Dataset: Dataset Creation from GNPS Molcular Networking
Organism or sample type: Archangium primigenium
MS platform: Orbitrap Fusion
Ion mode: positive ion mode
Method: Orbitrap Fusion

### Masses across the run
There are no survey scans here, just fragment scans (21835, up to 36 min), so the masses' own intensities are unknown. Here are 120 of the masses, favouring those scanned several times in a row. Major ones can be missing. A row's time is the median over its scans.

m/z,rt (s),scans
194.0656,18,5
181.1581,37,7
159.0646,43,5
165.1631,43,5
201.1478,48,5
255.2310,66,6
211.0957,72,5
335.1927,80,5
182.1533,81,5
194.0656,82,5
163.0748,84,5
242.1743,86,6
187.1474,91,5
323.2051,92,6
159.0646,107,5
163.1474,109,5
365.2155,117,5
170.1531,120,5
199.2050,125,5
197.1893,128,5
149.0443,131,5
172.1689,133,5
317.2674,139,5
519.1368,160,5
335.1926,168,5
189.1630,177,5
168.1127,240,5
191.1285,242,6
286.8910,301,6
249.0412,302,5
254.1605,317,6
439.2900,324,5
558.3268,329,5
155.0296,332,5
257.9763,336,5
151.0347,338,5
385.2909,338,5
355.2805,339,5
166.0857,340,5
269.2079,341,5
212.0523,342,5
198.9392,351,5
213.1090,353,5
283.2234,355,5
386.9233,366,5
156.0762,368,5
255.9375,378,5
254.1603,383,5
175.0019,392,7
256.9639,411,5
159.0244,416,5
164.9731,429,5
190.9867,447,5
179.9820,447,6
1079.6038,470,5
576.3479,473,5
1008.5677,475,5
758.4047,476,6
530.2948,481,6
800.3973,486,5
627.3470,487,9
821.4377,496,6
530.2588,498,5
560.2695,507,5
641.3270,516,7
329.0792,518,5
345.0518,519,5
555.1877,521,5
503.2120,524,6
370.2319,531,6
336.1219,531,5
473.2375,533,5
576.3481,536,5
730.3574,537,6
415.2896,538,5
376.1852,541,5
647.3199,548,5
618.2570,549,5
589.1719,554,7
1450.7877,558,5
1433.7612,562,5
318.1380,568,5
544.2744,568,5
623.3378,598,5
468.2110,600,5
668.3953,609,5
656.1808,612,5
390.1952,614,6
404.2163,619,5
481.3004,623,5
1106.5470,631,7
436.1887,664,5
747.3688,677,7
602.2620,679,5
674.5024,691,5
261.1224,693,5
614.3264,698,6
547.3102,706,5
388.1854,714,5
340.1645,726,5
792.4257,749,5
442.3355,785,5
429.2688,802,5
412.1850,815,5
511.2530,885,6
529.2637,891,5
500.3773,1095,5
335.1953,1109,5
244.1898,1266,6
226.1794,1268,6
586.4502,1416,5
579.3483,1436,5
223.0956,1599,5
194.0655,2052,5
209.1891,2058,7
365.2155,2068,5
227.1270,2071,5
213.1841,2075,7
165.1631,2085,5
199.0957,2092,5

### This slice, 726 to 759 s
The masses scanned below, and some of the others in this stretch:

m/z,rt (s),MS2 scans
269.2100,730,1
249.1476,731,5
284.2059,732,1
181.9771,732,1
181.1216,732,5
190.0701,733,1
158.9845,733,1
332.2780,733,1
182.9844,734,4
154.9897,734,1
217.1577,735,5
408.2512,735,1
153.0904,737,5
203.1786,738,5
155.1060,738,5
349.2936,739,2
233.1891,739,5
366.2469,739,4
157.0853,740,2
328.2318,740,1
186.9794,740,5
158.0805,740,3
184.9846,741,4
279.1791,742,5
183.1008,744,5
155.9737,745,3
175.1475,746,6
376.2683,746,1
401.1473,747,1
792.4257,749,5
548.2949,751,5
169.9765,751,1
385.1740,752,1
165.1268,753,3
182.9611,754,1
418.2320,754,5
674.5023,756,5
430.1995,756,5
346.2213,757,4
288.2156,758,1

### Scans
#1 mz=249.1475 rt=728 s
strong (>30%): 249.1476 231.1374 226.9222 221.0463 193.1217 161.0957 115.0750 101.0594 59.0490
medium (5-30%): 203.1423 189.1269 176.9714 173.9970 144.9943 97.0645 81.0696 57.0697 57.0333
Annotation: C15H21O3+; most likely C15H20O3 as [M+H]+. No structure assigned.
Fragment ions:
57.0333 C3H5O+
57.0697 C4H9+
59.0490 C3H7O+
81.0696 C6H9+
97.0645 C6H9O+
101.0594 C5H9O2+
115.0750 C6H11O2+
161.0957 C11H13O+
189.1269 C13H17O+
193.1217 C12H17O2+
203.1423 C14H19O+
231.1374 C15H19O2+
249.1476 precursor

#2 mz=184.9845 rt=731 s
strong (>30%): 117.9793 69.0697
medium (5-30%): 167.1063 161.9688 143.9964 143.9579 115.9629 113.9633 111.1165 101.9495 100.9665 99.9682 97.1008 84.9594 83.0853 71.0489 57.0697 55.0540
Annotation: Unknown.

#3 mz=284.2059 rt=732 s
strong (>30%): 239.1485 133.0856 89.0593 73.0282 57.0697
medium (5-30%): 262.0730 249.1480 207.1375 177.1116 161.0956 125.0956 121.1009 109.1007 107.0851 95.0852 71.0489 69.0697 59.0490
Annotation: Losses from the precursor: C2H7N to 239.1485. By mass alone: 121.1009 C9H13+, 95.0852 C7H11+, 73.0282 C3H5O2+, 71.0489 C4H7O+, 69.0697 C5H9+, 59.0490 C3H7O+, 57.0697 C4H9+.

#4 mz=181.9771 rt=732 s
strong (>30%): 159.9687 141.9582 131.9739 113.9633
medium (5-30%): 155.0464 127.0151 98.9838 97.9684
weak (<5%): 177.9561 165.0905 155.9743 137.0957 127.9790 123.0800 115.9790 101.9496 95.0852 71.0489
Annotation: Likely inorganic or metal-containing ion.

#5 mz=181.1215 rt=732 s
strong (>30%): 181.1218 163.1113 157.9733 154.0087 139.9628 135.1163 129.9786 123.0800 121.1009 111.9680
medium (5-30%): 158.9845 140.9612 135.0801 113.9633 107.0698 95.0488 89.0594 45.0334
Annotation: C11H17O2+; most likely C11H16O2 as [M+H]+. No structure assigned.

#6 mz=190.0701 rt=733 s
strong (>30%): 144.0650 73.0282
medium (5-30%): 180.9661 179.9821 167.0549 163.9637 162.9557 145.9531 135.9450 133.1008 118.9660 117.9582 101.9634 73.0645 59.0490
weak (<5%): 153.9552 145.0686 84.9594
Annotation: C7H12NO5+; most likely C7H11NO5 as [M+H]+. No structure assigned.
Fragment ions:
59.0490 C3H7O+
73.0282 C3H5O2+
73.0645 C4H9O+
144.0650 C6H10NO3+

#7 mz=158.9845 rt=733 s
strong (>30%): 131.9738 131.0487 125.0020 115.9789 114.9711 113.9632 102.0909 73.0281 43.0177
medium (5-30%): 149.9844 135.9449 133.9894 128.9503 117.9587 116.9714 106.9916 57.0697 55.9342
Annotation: Probably not a sample metabolite as such: iron adduct ion, FeC3H7N2O2+.

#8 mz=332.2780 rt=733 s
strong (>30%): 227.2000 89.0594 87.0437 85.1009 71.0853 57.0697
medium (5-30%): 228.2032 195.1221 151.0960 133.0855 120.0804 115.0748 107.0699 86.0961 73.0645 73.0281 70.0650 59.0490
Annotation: Best ion formula, uncertain: C18H38NO4+. This ion alone may not settle the call.
Fragment ions:
57.0697 C4H9+
59.0490 C3H7O+
70.0650 C4H8N+
71.0853 C5H11+
73.0281 C3H5O2+
73.0645 C4H9O+
85.1009 C6H13+
86.0961 C5H12N+
87.0437 C4H7O2+
107.0699 C4H11O3+
115.0748 C6H11O2+
120.0804 C8H10N+
151.0960 C6H15O4+
227.2000 C14H27O2+

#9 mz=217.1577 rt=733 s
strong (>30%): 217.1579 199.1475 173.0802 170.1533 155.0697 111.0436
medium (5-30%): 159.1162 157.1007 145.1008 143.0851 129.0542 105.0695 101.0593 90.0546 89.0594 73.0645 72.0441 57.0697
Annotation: Best ion formula, uncertain: C15H21O+. Some main peaks are unassigned, so the spectrum may be mixed.

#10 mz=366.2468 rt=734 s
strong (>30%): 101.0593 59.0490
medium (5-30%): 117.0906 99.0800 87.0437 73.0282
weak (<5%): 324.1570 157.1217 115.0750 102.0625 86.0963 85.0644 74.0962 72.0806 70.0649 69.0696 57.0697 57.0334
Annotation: C17H36NO7+; most likely C17H32O7 as [M+NH4]+. No structure assigned.
Fragment ions:
57.0334 C3H5O+
57.0697 C4H9+
59.0490 C3H7O+
69.0696 C5H9+
73.0282 C3H5O2+
85.0644 C5H9O+
87.0437 C4H7O2+
99.0800 C6H11O+
101.0593 C5H9O2+
117.0906 C6H13O2+
157.1217 C9H17O2+

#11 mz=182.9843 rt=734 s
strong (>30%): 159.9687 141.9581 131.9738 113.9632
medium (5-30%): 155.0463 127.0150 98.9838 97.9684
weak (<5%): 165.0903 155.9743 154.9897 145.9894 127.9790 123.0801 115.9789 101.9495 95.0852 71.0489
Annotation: Probably not a sample metabolite as such: iron adduct ion, FeC5H7N2O2+.

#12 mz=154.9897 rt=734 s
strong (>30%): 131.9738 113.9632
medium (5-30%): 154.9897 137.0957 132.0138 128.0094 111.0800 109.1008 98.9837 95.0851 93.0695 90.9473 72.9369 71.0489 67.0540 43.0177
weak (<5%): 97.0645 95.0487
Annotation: Probably not a sample metabolite as such: iron adduct ion, FeC4H7N2O+.

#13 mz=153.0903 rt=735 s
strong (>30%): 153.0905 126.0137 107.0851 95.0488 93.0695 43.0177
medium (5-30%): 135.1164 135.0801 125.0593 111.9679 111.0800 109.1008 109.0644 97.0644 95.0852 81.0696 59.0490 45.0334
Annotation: C9H13O2+; most likely C9H12O2 as [M+H]+. No structure assigned.
Fragment ions:
43.0177 C2H3O+
45.0334 C2H5O+
59.0490 C3H7O+
81.0696 C6H9+
93.0695 C7H9+
95.0488 C6H7O+
95.0852 C7H11+
97.0644 C6H9O+
107.0851 C8H11+
109.0644 C7H9O+
109.1008 C8H13+
111.0800 C7H11O+
125.0593 C7H9O2+
135.0801 C9H11O+
153.0905 precursor

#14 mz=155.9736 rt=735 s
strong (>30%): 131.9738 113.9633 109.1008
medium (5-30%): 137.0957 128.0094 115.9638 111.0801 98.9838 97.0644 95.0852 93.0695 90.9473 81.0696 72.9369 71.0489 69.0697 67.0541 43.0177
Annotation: Probably not a sample metabolite as such: iron adduct ion, FeC4H6NO2+.

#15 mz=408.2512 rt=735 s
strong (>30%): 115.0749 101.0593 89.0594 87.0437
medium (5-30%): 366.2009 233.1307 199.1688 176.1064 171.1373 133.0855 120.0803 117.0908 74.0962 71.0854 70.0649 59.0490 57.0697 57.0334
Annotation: By mass alone: 171.1373 C10H19O2+, 133.0855 C6H13O3+, 120.0803 C8H10N+, 117.0908 C6H13O2+, 115.0749 C6H11O2+, 101.0593 C5H9O2+, 89.0594 C4H9O2+, 87.0437 C4H7O2+, 74.0962 C4H12N+, 71.0854 C5H11+, 70.0649 C4H8N+, 59.0490 C3H7O+, 57.0697 C4H9+, 57.0334 C3H5O+.

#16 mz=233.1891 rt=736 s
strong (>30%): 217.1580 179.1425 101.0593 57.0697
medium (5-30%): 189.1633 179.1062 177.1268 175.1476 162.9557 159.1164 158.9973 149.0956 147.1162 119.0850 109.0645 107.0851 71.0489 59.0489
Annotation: Best ion formula, uncertain: C16H25O+.
Fragment ions:
57.0697 C4H9+
59.0489 C3H7O+
71.0489 C4H7O+
107.0851 C8H11+
109.0645 C7H9O+
119.0850 C9H11+
147.1162 C11H15+
149.0956 C10H13O+
159.1164 C12H15+
175.1476 C13H19+
177.1268 C12H17O+
179.1425 C12H19O+
189.1633 C14H21+
217.1580 C15H21O+

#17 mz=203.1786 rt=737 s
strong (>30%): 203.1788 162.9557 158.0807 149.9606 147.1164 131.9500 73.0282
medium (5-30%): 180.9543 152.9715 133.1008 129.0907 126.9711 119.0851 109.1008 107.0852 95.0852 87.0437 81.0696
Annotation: The ion is C15H23+. Some main peaks are unassigned, so the spectrum may be mixed.

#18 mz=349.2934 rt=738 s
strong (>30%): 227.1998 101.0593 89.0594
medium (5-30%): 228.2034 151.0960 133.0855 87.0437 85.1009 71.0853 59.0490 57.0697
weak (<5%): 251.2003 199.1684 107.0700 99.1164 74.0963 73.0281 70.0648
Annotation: Tentatively 2-[2-[2-(2-undecoxyethoxy)ethoxy]ethoxy]ethanol, CCCCCCCCCCCOCCOCCOCCOCCO or a related isomer (C19H40O5, [M+H]+). Likely class: Organooxygen compounds.
Structure candidates for C19H40O5 [M+H]+, most likely first:
2-[2-[2-(2-undecoxyethoxy)ethoxy]ethoxy]ethanol, CCCCCCCCCCCOCCOCCOCCOCCO, p=40%
2-[2-[2-[2-(3-methyldecoxy)ethoxy]ethoxy]ethoxy]ethanol, CCCCCCCC(C)CCOCCOCCOCCOCCO, p=4%
2-[2-[2-[2-(2-methyldecoxy)ethoxy]ethoxy]ethoxy]ethanol, CCCCCCCCC(C)COCCOCCOCCOCCO, p=4%
other, p=52%
Fragment ions:
57.0697 C4H9+
59.0490 C3H7O+
71.0853 C5H11+
73.0281 C3H5O2+
85.1009 C6H13+
87.0437 C4H7O2+
101.0593 C5H9O2+
151.0960 C6H15O4+

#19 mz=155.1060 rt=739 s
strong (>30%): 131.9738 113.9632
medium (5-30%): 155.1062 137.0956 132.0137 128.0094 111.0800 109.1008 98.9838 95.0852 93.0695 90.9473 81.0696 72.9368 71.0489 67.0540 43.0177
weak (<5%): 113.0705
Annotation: C9H15O2+; most likely C9H14O2 as [M+H]+. No structure assigned. Some main peaks are unassigned, so the spectrum may be mixed.

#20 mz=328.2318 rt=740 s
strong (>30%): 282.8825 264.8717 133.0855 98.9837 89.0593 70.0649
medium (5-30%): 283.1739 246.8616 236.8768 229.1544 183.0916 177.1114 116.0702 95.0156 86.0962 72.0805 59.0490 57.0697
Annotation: Best ion formula, uncertain: C14H34NO7+. Some main peaks are unassigned, so the spectrum may be mixed.

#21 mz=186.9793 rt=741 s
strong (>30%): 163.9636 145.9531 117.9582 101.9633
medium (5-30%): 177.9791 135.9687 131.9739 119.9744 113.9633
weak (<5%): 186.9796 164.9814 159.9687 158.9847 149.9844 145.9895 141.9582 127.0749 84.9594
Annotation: Likely inorganic or metal-containing ion.

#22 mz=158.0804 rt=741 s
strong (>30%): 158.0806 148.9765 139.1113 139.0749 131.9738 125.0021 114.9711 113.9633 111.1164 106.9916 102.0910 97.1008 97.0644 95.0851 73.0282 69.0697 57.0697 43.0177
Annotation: Best ion formula, uncertain: C7H12NO3+. The call may need more than this one scan.

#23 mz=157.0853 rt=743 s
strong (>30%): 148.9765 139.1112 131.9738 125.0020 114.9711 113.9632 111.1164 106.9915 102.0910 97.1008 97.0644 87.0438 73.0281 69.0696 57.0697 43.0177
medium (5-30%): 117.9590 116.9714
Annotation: C8H13O3+; most likely C8H12O3 as [M+H]+. No structure assigned. Some main peaks are unassigned, so the spectrum may be mixed.

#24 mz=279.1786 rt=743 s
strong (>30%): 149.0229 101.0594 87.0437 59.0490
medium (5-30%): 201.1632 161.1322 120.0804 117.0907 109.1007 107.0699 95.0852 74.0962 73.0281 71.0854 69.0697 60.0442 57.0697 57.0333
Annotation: By mass alone: 161.1322 C12H17+, 117.0907 C6H13O2+, 109.1007 C8H13+, 107.0699 C4H11O3+, 101.0594 C5H9O2+, 95.0852 C7H11+, 87.0437 C4H7O2+, 74.0962 C4H12N+, 73.0281 C3H5O2+, 71.0854 C5H11+, 69.0697 C5H9+, 60.0442 C2H6NO+, 59.0490 C3H7O+, 57.0697 C4H9+, 57.0333 C3H5O+.

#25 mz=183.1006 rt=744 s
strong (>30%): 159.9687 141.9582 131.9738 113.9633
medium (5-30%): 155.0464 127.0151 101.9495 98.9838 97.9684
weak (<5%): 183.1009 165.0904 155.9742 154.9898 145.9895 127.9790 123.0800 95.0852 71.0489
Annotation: Best ion formula, uncertain: C10H15O3+. The call may need more than this one scan. Some main peaks are unassigned, so the spectrum may be mixed.

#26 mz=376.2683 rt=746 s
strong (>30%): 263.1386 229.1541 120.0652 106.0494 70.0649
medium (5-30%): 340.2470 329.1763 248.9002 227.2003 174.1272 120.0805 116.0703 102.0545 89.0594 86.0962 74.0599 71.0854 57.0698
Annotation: Best ion formula, uncertain: C19H38NO6+.
Fragment ions:
57.0698 C4H9+
70.0649 C4H8N+
71.0854 C5H11+
74.0599 C3H8NO+
86.0962 C5H12N+
89.0594 C4H9O2+
102.0545 C4H8NO2+
106.0494 C3H8NO3+
116.0703 C5H10NO2+
120.0652 C4H10NO3+
120.0805 C8H10N+
174.1272 C12H16N+
227.2003 C14H27O2+
340.2470 C19H34NO4+

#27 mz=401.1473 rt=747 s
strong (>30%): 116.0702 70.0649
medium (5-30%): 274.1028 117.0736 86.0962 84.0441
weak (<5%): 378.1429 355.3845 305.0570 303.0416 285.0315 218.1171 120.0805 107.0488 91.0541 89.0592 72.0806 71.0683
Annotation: Best ion formula, uncertain: C16H25N4O6S+.
Fragment ions:
70.0649 C4H8N+
84.0441 C4H6NO+
86.0962 C5H12N+
107.0488 C7H7O+
116.0702 C5H10NO2+
120.0805 C8H10N+
274.1028 C10H16N3O6+

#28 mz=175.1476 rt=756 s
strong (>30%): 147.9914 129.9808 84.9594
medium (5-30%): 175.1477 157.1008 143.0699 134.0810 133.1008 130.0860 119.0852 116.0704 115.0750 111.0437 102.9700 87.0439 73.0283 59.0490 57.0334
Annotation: Best ion formula, uncertain: C13H19+. This ion alone may not settle the call. Some main peaks are unassigned, so the spectrum may be mixed.

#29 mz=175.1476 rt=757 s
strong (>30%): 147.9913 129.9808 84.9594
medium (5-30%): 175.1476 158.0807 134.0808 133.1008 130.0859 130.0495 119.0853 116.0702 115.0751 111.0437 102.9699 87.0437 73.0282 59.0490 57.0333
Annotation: Best ion formula, uncertain: C13H19+. This ion alone may not settle the call. Some main peaks are unassigned, so the spectrum may be mixed.

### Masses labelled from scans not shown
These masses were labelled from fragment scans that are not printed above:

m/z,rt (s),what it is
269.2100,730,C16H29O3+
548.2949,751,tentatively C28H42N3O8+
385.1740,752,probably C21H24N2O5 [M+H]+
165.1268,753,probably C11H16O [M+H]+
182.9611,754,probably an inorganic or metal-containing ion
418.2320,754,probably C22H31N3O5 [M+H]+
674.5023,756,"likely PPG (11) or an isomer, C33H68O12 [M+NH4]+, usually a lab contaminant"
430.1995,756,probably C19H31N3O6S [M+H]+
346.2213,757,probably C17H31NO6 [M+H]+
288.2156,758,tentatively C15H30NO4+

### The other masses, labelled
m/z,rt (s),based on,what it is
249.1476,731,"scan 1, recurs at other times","probably C15H20O3 [M+H]+ (perhaps background, or a peak's tail)"
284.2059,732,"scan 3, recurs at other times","no label (perhaps background, or a peak's tail)"
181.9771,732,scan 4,probably an inorganic or metal-containing ion
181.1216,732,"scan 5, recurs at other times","probably C11H16O2 [M+H]+ (perhaps background, or a peak's tail)"
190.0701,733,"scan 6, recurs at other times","probably C7H11NO5 [M+H]+ (perhaps background, or a peak's tail)"
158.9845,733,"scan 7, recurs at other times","probably an iron adduct ion (perhaps background, or a peak's tail)"
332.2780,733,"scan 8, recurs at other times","tentatively C18H38NO4+ (perhaps background, or a peak's tail)"
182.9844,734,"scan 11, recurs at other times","probably an iron adduct ion (perhaps background, or a peak's tail)"
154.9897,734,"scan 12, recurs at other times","probably an iron adduct ion (perhaps background, or a peak's tail)"
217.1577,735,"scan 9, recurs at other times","tentatively C15H21O+ (the spectrum may be mixed) (perhaps background, or a peak's tail)"
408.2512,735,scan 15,no label
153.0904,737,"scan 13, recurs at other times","probably C9H12O2 [M+H]+ (perhaps background, or a peak's tail)"
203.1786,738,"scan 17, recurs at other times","probably C15H23+ (the spectrum may be mixed) (perhaps background, or a peak's tail)"
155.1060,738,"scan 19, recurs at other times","probably C9H14O2 [M+H]+ (the spectrum may be mixed) (perhaps background, or a peak's tail)"
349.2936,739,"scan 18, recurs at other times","tentatively 2-[2-[2-(2-undecoxyethoxy)ethoxy]ethoxy]ethanol or an isomer, C19H40O5 [M+H]+, usually a lab contaminant (perhaps background, or a peak's tail)"
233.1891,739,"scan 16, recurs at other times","tentatively C16H25O+ (perhaps background, or a peak's tail)"
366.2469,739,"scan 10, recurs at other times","probably C17H32O7 [M+NH4]+ (perhaps background, or a peak's tail)"
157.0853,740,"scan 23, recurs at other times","probably C8H12O3 [M+H]+ (the spectrum may be mixed) (perhaps background, or a peak's tail)"
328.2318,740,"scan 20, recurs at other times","tentatively C14H34NO7+ (the spectrum may be mixed) (perhaps background, or a peak's tail)"
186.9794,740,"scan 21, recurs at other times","probably an inorganic or metal-containing ion (perhaps background, or a peak's tail)"
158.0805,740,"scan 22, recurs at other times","tentatively C7H12NO3+ (perhaps background, or a peak's tail)"
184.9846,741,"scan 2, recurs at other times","no label (perhaps background, or a peak's tail)"
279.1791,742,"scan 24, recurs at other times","no label (perhaps background, or a peak's tail)"
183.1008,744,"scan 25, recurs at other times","tentatively C10H15O3+ (the spectrum may be mixed) (perhaps background, or a peak's tail)"
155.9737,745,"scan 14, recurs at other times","probably an iron adduct ion (perhaps background, or a peak's tail)"
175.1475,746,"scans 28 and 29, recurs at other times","tentatively C13H19+ (the spectrum may be mixed) (perhaps background, or a peak's tail)"
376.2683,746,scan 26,tentatively C19H38NO6+
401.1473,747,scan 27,tentatively C16H25N4O6S+
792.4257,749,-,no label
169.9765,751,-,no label